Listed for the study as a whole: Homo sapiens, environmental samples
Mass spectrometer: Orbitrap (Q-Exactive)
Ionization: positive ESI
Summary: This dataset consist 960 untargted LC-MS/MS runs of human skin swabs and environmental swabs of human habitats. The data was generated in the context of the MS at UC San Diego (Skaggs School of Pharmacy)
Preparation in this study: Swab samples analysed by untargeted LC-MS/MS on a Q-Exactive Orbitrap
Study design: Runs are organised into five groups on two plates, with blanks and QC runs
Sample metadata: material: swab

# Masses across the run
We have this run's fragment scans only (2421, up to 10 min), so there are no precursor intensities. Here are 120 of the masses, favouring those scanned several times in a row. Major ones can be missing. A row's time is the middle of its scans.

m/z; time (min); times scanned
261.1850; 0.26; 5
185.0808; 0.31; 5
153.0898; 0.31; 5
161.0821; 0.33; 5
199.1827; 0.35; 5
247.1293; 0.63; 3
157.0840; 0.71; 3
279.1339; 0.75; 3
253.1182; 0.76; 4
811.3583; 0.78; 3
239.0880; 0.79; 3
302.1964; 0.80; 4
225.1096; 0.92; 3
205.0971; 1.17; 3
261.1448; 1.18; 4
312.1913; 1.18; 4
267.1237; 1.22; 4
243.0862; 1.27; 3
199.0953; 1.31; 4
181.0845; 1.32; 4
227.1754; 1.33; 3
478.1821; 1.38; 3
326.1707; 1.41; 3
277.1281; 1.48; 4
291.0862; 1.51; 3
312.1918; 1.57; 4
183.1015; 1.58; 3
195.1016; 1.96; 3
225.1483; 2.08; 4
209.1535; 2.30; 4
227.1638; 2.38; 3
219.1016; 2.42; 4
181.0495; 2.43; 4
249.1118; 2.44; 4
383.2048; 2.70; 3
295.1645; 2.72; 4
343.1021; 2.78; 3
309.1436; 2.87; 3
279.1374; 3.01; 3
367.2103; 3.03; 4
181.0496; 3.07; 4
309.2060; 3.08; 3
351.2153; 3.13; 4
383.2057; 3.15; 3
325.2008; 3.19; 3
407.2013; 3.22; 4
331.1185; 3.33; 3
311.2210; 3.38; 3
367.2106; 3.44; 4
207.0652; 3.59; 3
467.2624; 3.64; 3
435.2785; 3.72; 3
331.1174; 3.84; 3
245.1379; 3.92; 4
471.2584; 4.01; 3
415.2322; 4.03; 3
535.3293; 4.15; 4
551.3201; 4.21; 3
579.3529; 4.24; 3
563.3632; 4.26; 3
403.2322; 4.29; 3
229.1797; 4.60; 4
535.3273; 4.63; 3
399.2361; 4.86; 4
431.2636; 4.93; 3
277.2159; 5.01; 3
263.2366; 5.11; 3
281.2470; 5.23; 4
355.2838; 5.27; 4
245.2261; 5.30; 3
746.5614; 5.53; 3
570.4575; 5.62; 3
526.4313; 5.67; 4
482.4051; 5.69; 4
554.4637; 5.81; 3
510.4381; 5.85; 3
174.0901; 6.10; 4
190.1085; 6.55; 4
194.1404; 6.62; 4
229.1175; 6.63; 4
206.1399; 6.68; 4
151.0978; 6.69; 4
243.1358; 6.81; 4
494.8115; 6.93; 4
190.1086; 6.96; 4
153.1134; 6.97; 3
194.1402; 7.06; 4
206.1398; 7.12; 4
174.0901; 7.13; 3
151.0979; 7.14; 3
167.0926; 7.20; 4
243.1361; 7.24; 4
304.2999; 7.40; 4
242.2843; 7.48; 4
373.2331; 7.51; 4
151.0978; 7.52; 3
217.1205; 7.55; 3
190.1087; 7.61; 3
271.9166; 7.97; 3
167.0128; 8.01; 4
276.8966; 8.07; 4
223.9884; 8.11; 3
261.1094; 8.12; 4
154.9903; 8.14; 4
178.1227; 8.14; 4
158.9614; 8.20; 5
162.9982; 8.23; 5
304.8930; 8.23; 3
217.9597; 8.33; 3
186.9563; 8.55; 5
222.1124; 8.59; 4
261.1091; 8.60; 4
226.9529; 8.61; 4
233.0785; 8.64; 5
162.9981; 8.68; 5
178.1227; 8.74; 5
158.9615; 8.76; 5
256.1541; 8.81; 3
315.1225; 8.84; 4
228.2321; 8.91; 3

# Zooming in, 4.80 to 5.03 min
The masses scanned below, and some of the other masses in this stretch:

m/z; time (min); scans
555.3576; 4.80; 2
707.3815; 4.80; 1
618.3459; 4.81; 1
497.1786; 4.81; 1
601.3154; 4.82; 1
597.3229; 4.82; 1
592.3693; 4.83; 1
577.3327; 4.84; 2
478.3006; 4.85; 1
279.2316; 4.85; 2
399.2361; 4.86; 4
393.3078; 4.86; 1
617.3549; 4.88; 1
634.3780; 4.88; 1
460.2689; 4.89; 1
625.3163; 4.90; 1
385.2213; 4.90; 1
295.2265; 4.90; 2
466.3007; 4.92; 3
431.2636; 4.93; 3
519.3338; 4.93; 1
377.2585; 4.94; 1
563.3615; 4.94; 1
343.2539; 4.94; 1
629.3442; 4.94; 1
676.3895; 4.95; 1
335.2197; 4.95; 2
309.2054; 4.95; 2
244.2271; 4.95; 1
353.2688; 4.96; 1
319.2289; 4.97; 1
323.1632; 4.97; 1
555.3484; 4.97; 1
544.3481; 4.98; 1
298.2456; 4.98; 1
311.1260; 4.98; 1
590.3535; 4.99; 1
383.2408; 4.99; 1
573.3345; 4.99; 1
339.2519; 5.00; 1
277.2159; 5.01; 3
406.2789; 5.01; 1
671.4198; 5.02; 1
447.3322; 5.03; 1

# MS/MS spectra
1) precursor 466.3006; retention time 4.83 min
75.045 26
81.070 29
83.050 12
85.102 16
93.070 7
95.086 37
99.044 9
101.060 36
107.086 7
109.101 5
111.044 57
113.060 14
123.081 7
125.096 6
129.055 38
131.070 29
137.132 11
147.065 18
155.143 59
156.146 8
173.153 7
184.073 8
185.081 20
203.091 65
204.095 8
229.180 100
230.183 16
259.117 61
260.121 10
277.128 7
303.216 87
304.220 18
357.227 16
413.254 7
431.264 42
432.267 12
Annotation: Ion C22H44NO9+, likely [M+NH4]+ of C22H40O9; structure open.
Fragment ions: m/z 75.045 C3H7O2+; m/z 81.070 C6H9+; m/z 83.050 C5H7O+; m/z 85.102 C6H13+; m/z 93.070 C7H9+; m/z 95.086 C7H11+; m/z 99.044 C5H7O2+; m/z 101.060 C5H9O2+; m/z 107.086 C8H11+; m/z 109.101 C8H13+; m/z 111.044 C6H7O2+; m/z 113.060 C6H9O2+; m/z 129.055 C6H9O3+; m/z 131.070 C6H11O3+; m/z 137.132 C10H17+; m/z 147.065 C6H11O4+; m/z 155.143 C10H19O+; m/z 173.153 C10H21O2+; m/z 185.081 C9H13O4+; m/z 203.091 C9H15O5+; m/z 229.180 C13H25O3+; m/z 277.128 C12H21O7+; m/z 303.216 C16H31O5+; m/z 357.227 C19H33O6+; m/z 413.254 C22H37O7+ (loss of 2 H2O + NH3); m/z 431.264 C22H39O8+ (loss of H2O + NH3)

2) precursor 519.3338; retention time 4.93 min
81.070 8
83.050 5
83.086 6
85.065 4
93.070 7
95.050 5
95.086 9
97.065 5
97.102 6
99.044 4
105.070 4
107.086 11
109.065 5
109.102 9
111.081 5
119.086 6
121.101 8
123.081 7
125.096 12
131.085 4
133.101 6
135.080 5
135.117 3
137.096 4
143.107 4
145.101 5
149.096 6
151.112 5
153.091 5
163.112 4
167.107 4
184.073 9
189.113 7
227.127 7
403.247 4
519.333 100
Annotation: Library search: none. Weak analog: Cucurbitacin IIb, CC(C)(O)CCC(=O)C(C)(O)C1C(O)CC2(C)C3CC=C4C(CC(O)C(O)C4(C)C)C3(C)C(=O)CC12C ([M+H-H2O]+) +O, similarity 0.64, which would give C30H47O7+. Candidate ion formulas, none certain: C30H47O7+ 0.19. Small ions: 163.112 C11H15O+, 145.101 C11H13+, 135.117 C10H15+, 133.101 C10H13+, 131.085 C10H11+, 121.101 C9H13+, 119.086 C9H11+, 111.081 C7H11O+, 109.102 C8H13+, 109.065 C7H9O+, 107.086 C8H11+, 105.070 C8H9+, 99.044 C5H7O2+, 97.102 C7H13+, 97.065 C6H9O+, 95.086 C7H11+, 95.050 C6H7O+, 93.070 C7H9+, 85.065 C5H9O+, 83.086 C6H11+, 83.050 C5H7O+, 81.070 C6H9+.

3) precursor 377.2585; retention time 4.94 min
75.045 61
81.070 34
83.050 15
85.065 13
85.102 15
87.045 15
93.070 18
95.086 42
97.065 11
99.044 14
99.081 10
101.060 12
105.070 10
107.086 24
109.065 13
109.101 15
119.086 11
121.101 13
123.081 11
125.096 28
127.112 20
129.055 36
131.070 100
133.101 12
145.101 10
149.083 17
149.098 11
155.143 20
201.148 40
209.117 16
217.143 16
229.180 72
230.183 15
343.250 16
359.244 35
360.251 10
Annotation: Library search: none. Formula: undetermined. Small ions: 145.101 C11H13+, 133.101 C10H13+, 129.055 C6H9O3+, 121.101 C9H13+, 119.086 C9H11+, 109.101 C8H13+, 109.065 C7H9O+, 107.086 C8H11+, 105.070 C8H9+, 101.060 C5H9O2+, 99.081 C6H11O+, 99.044 C5H7O2+, 97.065 C6H9O+, 95.086 C7H11+, 93.070 C7H9+, 87.045 C4H7O2+, 85.102 C6H13+, 85.065 C5H9O+, 83.050 C5H7O+, 81.070 C6H9+, 75.045 C3H7O2+.

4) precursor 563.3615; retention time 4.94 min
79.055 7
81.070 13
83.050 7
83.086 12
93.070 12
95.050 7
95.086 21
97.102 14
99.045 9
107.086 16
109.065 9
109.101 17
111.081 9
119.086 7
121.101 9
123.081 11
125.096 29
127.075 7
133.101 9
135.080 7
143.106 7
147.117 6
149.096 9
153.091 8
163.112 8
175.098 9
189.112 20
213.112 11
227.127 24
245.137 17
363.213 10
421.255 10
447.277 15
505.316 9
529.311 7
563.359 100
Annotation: Ion C28H52NO10+, likely [M+NH4]+ of C28H48O10; structure open. The selected precursor is its M+1 isotope peak.

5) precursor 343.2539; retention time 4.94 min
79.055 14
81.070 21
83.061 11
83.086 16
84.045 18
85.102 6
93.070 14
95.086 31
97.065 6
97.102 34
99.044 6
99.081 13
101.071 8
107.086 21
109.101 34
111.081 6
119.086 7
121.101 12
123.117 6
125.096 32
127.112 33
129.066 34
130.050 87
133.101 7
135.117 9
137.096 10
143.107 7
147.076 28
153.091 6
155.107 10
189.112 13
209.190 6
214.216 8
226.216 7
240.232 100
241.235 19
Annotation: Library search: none. Formula: undetermined. Small ions: 135.117 C10H15+, 133.101 C10H13+, 130.050 C5H8NO3+, 129.066 C5H9N2O2+, 123.117 C9H15+, 121.101 C9H13+, 119.086 C9H11+, 111.081 C7H11O+, 109.101 C8H13+, 107.086 C8H11+, 101.071 C4H9N2O+, 99.081 C6H11O+, 99.044 C5H7O2+, 97.102 C7H13+, 97.065 C6H9O+, 95.086 C7H11+, 93.070 C7H9+, 85.102 C6H13+, 84.045 C4H6NO+, 83.086 C6H11+, 83.061 C4H7N2+, 81.070 C6H9+, 79.055 C6H7+.

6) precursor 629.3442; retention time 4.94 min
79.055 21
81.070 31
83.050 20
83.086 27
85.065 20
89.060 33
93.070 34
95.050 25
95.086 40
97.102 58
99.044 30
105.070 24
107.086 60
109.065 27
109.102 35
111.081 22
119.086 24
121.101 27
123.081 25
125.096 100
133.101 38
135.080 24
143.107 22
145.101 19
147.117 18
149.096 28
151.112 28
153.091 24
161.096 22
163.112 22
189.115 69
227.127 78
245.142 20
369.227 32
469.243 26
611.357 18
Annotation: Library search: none. Formula: undetermined. Small ions: 147.117 C11H15+, 145.101 C11H13+, 133.101 C10H13+, 121.101 C9H13+, 119.086 C9H11+, 111.081 C7H11O+, 109.102 C8H13+, 109.065 C7H9O+, 107.086 C8H11+, 105.070 C8H9+, 99.044 C5H7O2+, 97.102 C7H13+, 95.086 C7H11+, 95.050 C6H7O+, 93.070 C7H9+, 89.060 C4H9O2+, 85.065 C5H9O+, 83.086 C6H11+, 83.050 C5H7O+, 81.070 C6H9+, 79.055 C6H7+.

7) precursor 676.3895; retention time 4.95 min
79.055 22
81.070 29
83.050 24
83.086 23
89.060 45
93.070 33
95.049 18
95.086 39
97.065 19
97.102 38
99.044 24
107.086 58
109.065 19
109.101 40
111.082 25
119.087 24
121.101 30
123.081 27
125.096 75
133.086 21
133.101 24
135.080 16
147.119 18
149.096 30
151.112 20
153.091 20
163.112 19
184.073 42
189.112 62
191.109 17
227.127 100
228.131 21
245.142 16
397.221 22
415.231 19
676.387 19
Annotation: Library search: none. Candidate ion formulas, none certain: C33H58NO13+ 0.53. Top candidate: [M+NH4]+ of C33H54O13. If C33H58NO13+: assigned ions: 415.231 C21H35O8+, 397.221 C21H33O7+, 227.127 C12H19O4+, 189.112 C9H17O4+, 163.112 C11H15O+, 153.091 C9H13O2+, 151.112 C10H15O+, 149.096 C10H13O+, 135.080 C9H11O+, 133.101 C10H13+, 133.086 C6H13O3+, 121.101 C9H13+, 109.101 C8H13+, 109.065 C7H9O+, 107.086 C8H11+, 99.044 C5H7O2+, 97.102 C7H13+, 97.065 C6H9O+, 95.086 C7H11+, 95.049 C6H7O+, 93.070 C7H9+, 89.060 C4H9O2+, 83.086 C6H11+, 83.050 C5H7O+, 81.070 C6H9+, 79.055 C6H7+.

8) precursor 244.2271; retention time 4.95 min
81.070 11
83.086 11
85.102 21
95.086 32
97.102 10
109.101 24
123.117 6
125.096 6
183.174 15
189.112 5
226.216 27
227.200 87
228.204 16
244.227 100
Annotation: Tentatively N-lauroylethanolamine, CCCCCCCCCCCC(=O)NCCO or a related isomer (C14H29NO2, [M+H]+). Class: Organonitrogen compounds.
Fragment ions: m/z 81.070 C6H9+; m/z 83.086 C6H11+; m/z 85.102 C6H13+; m/z 95.086 C7H11+; m/z 97.102 C7H13+; m/z 109.101 C8H13+; m/z 123.117 C9H15+; m/z 183.174 C12H23O+ (loss of C2H7NO); m/z 226.216 C14H28NO+ (loss of H2O); m/z 227.200 C14H27O2+ (loss of NH3); m/z 244.227 C14H30NO2+ precursor

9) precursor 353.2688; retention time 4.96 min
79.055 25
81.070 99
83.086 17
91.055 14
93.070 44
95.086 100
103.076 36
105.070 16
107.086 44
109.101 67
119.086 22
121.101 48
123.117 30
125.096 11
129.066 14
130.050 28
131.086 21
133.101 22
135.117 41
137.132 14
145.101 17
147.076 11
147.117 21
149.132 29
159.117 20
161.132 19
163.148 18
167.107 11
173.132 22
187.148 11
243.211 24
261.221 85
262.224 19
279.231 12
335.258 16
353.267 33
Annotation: A weak lead: MG 18:3, C21H36O4, [M+H]+.
Fragment ions: m/z 79.055 C6H7+; m/z 81.070 C6H9+; m/z 83.086 C6H11+; m/z 91.055 C7H7+; m/z 93.070 C7H9+; m/z 95.086 C7H11+; m/z 103.076 C5H11O2+; m/z 105.070 C8H9+; m/z 107.086 C8H11+; m/z 109.101 C8H13+; m/z 119.086 C9H11+; m/z 121.101 C9H13+; m/z 123.117 C9H15+; m/z 131.086 C10H11+; m/z 133.101 C10H13+; m/z 135.117 C10H15+; m/z 137.132 C10H17+; m/z 145.101 C11H13+; m/z 147.117 C11H15+; m/z 149.132 C11H17+; m/z 159.117 C12H15+; m/z 161.132 C12H17+; m/z 163.148 C12H19+; m/z 167.107 C10H15O2+; m/z 173.132 C13H17+; m/z 187.148 C14H19+; m/z 243.211 C18H27+; m/z 261.221 C18H29O+ (loss of C3H8O3); m/z 279.231 C18H31O2+ (loss of C3H6O2); m/z 335.258 C21H35O3+ (loss of H2O); m/z 353.267 C21H37O4+ precursor

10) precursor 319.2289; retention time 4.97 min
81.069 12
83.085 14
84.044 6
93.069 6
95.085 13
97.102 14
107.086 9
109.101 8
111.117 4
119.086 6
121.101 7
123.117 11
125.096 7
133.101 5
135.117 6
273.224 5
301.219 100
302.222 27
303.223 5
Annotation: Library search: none. Candidate ion formulas, none certain: C17H35O3S+ 0.82. Top candidate: [M+H]+ of C17H34O3S. If C17H35O3S+: assigned ions: 301.219 C17H33O2S+, 273.224 C16H33OS+, 135.117 C10H15+, 133.101 C10H13+, 123.117 C9H15+, 121.101 C9H13+, 119.086 C9H11+, 111.117 C8H15+, 109.101 C8H13+, 107.086 C8H11+, 97.102 C7H13+, 95.085 C7H11+, 93.069 C7H9+, 83.085 C6H11+, 81.069 C6H9+. Mass differences fit H2O to 301.219.

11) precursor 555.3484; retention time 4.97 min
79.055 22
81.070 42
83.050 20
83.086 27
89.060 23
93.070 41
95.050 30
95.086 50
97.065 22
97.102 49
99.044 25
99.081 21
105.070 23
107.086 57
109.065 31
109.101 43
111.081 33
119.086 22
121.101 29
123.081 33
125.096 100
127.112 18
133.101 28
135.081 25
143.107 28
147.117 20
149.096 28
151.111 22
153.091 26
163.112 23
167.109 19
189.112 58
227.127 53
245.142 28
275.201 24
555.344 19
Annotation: Best ion formula, uncertain: C30H51O9+.
Fragment ions: m/z 79.055 C6H7+; m/z 81.070 C6H9+; m/z 83.050 C5H7O+; m/z 83.086 C6H11+; m/z 89.060 C4H9O2+; m/z 93.070 C7H9+; m/z 95.050 C6H7O+; m/z 95.086 C7H11+; m/z 97.065 C6H9O+; m/z 97.102 C7H13+; m/z 99.044 C5H7O2+; m/z 99.081 C6H11O+; m/z 105.070 C8H9+; m/z 107.086 C8H11+; m/z 109.065 C7H9O+; m/z 109.101 C8H13+; m/z 111.081 C7H11O+; m/z 119.086 C9H11+; m/z 121.101 C9H13+; m/z 127.112 C8H15O+; m/z 133.101 C10H13+; m/z 135.081 C9H11O+; m/z 143.107 C8H15O2+; m/z 147.117 C11H15+; m/z 149.096 C10H13O+; m/z 151.111 C10H15O+; m/z 153.091 C9H13O2+; m/z 163.112 C11H15O+; m/z 189.112 C9H17O4+; m/z 227.127 C12H19O4+; m/z 275.201 C18H27O2+

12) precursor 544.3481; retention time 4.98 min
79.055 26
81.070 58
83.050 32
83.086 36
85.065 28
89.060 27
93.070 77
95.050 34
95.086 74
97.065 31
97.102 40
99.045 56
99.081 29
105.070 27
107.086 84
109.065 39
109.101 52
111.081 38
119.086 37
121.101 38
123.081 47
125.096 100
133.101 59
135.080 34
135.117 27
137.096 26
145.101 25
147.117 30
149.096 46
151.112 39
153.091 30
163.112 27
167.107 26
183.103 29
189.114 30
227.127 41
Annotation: Best ion formula, uncertain: C28H50NO9+. A better scan would help confirm this.
Fragment ions: m/z 79.055 C6H7+; m/z 81.070 C6H9+; m/z 83.050 C5H7O+; m/z 83.086 C6H11+; m/z 85.065 C5H9O+; m/z 89.060 C4H9O2+; m/z 93.070 C7H9+; m/z 95.050 C6H7O+; m/z 95.086 C7H11+; m/z 97.065 C6H9O+; m/z 97.102 C7H13+; m/z 99.045 C5H7O2+; m/z 99.081 C6H11O+; m/z 105.070 C8H9+; m/z 107.086 C8H11+; m/z 109.065 C7H9O+; m/z 109.101 C8H13+; m/z 111.081 C7H11O+; m/z 119.086 C9H11+; m/z 121.101 C9H13+; m/z 133.101 C10H13+; m/z 135.080 C9H11O+; m/z 135.117 C10H15+; m/z 137.096 C9H13O+; m/z 145.101 C11H13+; m/z 147.117 C11H15+; m/z 149.096 C10H13O+; m/z 151.112 C10H15O+; m/z 153.091 C9H13O2+; m/z 163.112 C11H15O+; m/z 167.107 C10H15O2+; m/z 227.127 C12H19O4+

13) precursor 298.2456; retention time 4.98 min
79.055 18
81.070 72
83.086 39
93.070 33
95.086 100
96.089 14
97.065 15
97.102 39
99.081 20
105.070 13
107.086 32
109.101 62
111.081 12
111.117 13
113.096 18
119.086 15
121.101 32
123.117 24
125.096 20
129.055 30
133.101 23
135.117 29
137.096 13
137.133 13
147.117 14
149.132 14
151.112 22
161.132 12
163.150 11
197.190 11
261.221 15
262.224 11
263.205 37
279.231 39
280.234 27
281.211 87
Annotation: Best ion formula, uncertain: C18H33O3+. The selected precursor is its M+1 isotope peak.

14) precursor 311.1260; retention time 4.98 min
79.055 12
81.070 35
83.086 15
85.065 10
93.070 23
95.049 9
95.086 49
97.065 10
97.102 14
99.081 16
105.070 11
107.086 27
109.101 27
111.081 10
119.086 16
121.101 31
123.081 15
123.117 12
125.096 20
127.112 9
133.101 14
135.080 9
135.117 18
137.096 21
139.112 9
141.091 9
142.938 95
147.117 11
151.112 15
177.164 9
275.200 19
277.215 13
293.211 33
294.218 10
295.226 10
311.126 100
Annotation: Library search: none. Formula: undetermined. Small ions: 147.117 C11H15+, 135.117 C10H15+, 133.101 C10H13+, 127.112 C8H15O+, 123.117 C9H15+, 121.101 C9H13+, 119.086 C9H11+, 111.081 C7H11O+, 109.101 C8H13+, 107.086 C8H11+, 105.070 C8H9+, 99.081 C6H11O+, 97.102 C7H13+, 97.065 C6H9O+, 95.086 C7H11+, 95.049 C6H7O+, 93.070 C7H9+, 85.065 C5H9O+, 83.086 C6H11+, 81.070 C6H9+, 79.055 C6H7+.

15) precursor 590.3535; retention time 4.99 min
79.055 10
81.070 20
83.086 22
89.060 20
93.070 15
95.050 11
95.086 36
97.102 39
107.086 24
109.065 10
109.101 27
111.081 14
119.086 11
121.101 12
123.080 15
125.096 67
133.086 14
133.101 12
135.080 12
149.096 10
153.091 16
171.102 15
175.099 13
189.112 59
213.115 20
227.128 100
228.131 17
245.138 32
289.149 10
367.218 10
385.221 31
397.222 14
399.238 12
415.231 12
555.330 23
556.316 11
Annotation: Best ion formula, uncertain: C29H52NO11+. A better scan would help confirm this.
Fragment ions: m/z 79.055 C6H7+; m/z 81.070 C6H9+; m/z 83.086 C6H11+; m/z 89.060 C4H9O2+; m/z 93.070 C7H9+; m/z 95.050 C6H7O+; m/z 95.086 C7H11+; m/z 97.102 C7H13+; m/z 107.086 C8H11+; m/z 109.065 C7H9O+; m/z 109.101 C8H13+; m/z 111.081 C7H11O+; m/z 119.086 C9H11+; m/z 121.101 C9H13+; m/z 133.086 C6H13O3+; m/z 133.101 C10H13+; m/z 135.080 C9H11O+; m/z 149.096 C10H13O+; m/z 153.091 C9H13O2+; m/z 171.102 C9H15O3+; m/z 175.099 C11H13NO+•; m/z 189.112 C9H17O4+; m/z 213.115 C14H15NO+•; m/z 227.128 C12H19O4+; m/z 245.138 C12H21O5+; m/z 385.221 C20H33O7+; m/z 397.222 C21H33O7+; m/z 399.238 C21H35O7+

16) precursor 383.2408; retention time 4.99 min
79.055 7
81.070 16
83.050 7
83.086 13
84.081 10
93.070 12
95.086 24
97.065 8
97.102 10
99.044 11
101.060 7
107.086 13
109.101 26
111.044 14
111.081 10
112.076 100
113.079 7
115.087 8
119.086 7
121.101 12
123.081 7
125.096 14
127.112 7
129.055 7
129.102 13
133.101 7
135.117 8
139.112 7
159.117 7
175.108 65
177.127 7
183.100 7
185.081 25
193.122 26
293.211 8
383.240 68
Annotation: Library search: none. Formula: undetermined. Small ions: 159.117 C12H15+, 135.117 C10H15+, 133.101 C10H13+, 127.112 C8H15O+, 121.101 C9H13+, 119.086 C9H11+, 115.087 C5H11N2O+, 112.076 C6H10NO+, 111.081 C7H11O+, 111.044 C6H7O2+, 109.101 C8H13+, 107.086 C8H11+, 101.060 C5H9O2+, 99.044 C5H7O2+, 97.102 C7H13+, 97.065 C6H9O+, 95.086 C7H11+, 93.070 C7H9+, 84.081 C5H10N+, 83.086 C6H11+, 83.050 C5H7O+, 81.070 C6H9+, 79.055 C6H7+.

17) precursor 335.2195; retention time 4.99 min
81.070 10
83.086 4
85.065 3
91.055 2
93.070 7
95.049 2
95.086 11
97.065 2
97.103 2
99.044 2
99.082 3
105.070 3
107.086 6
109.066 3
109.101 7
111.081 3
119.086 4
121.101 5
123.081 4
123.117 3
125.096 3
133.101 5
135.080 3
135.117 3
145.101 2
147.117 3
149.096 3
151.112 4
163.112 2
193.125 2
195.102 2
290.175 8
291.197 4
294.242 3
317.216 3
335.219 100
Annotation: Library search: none. Formula: undetermined. Small ions: 145.101 C11H13+, 135.117 C10H15+, 133.101 C10H13+, 123.117 C9H15+, 121.101 C9H13+, 119.086 C9H11+, 111.081 C7H11O+, 109.101 C8H13+, 107.086 C8H11+, 105.070 C8H9+, 99.044 C5H7O2+, 97.065 C6H9O+, 95.086 C7H11+, 95.049 C6H7O+, 93.070 C7H9+, 91.055 C7H7+, 85.065 C5H9O+, 83.086 C6H11+, 81.070 C6H9+.

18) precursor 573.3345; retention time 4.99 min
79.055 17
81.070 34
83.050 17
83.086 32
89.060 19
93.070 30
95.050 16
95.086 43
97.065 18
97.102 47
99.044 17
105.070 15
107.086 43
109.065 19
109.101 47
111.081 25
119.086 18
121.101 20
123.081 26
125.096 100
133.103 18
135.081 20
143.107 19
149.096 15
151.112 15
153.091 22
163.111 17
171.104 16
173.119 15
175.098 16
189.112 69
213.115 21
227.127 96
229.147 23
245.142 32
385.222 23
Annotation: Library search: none. Candidate ion formulas, none certain: C32H49N2O5S+ 0.15. Small ions: 121.101 C9H13+, 119.086 C9H11+, 111.081 C7H11O+, 109.101 C8H13+, 109.065 C7H9O+, 107.086 C8H11+, 105.070 C8H9+, 99.044 C5H7O2+, 97.102 C7H13+, 97.065 C6H9O+, 95.086 C7H11+, 95.050 C6H7O+, 93.070 C7H9+, 89.060 C4H9O2+, 83.086 C6H11+, 83.050 C5H7O+, 81.070 C6H9+, 79.055 C6H7+.

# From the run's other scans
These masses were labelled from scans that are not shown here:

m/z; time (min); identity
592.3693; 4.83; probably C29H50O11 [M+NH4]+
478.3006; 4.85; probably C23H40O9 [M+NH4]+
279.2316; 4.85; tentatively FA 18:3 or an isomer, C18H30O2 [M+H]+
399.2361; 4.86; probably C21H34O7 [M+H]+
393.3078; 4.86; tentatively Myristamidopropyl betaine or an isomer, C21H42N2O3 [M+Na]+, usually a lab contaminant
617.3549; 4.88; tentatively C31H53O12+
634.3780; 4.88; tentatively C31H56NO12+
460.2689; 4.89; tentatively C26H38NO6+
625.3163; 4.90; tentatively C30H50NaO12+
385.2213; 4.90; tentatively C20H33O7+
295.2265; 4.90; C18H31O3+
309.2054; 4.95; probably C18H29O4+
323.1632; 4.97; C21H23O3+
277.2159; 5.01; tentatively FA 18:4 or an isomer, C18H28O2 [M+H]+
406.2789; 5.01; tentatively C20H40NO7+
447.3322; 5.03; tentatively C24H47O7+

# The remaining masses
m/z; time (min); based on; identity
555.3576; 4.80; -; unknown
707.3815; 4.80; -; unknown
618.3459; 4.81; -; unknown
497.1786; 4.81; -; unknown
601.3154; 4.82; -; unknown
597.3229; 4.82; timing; probably [M+Na]+ of the molecule that gives 592.3693 (C29H50O11)
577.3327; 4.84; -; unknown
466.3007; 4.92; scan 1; probably C22H40O9 [M+NH4]+
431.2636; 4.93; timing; probably [M+H-H2O]+ of the molecule that gives 466.3007 (C22H40O9)
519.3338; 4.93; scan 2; unknown
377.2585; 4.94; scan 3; unknown
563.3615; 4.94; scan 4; perhaps an isotope peak of C28H52NO10+
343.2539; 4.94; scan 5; unknown
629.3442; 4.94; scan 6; unknown
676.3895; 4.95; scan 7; unknown
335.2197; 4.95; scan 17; unknown
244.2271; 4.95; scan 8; tentatively N-lauroylethanolamine or an isomer, C14H29NO2 [M+H]+
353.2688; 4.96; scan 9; tentatively MG 18:3, C21H36O4 [M+H]+
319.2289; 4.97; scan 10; unknown
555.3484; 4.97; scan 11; tentatively C30H51O9+
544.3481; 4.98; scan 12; tentatively C28H50NO9+
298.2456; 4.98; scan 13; perhaps an isotope peak of C18H33O3+
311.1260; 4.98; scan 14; unknown
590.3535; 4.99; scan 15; tentatively C29H52NO11+
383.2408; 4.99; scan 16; unknown
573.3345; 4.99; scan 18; unknown
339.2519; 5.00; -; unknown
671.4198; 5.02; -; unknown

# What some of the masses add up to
- At 4.83 min, 2 masses probably come from one molecule, C29H50O11: 592.3693 [M+NH4]+ and 597.3229 [M+Na]+.
- At 4.92 min, 2 masses probably come from one molecule, C22H40O9: 466.3007 [M+NH4]+ and 431.2636 [M+H-H2O]+.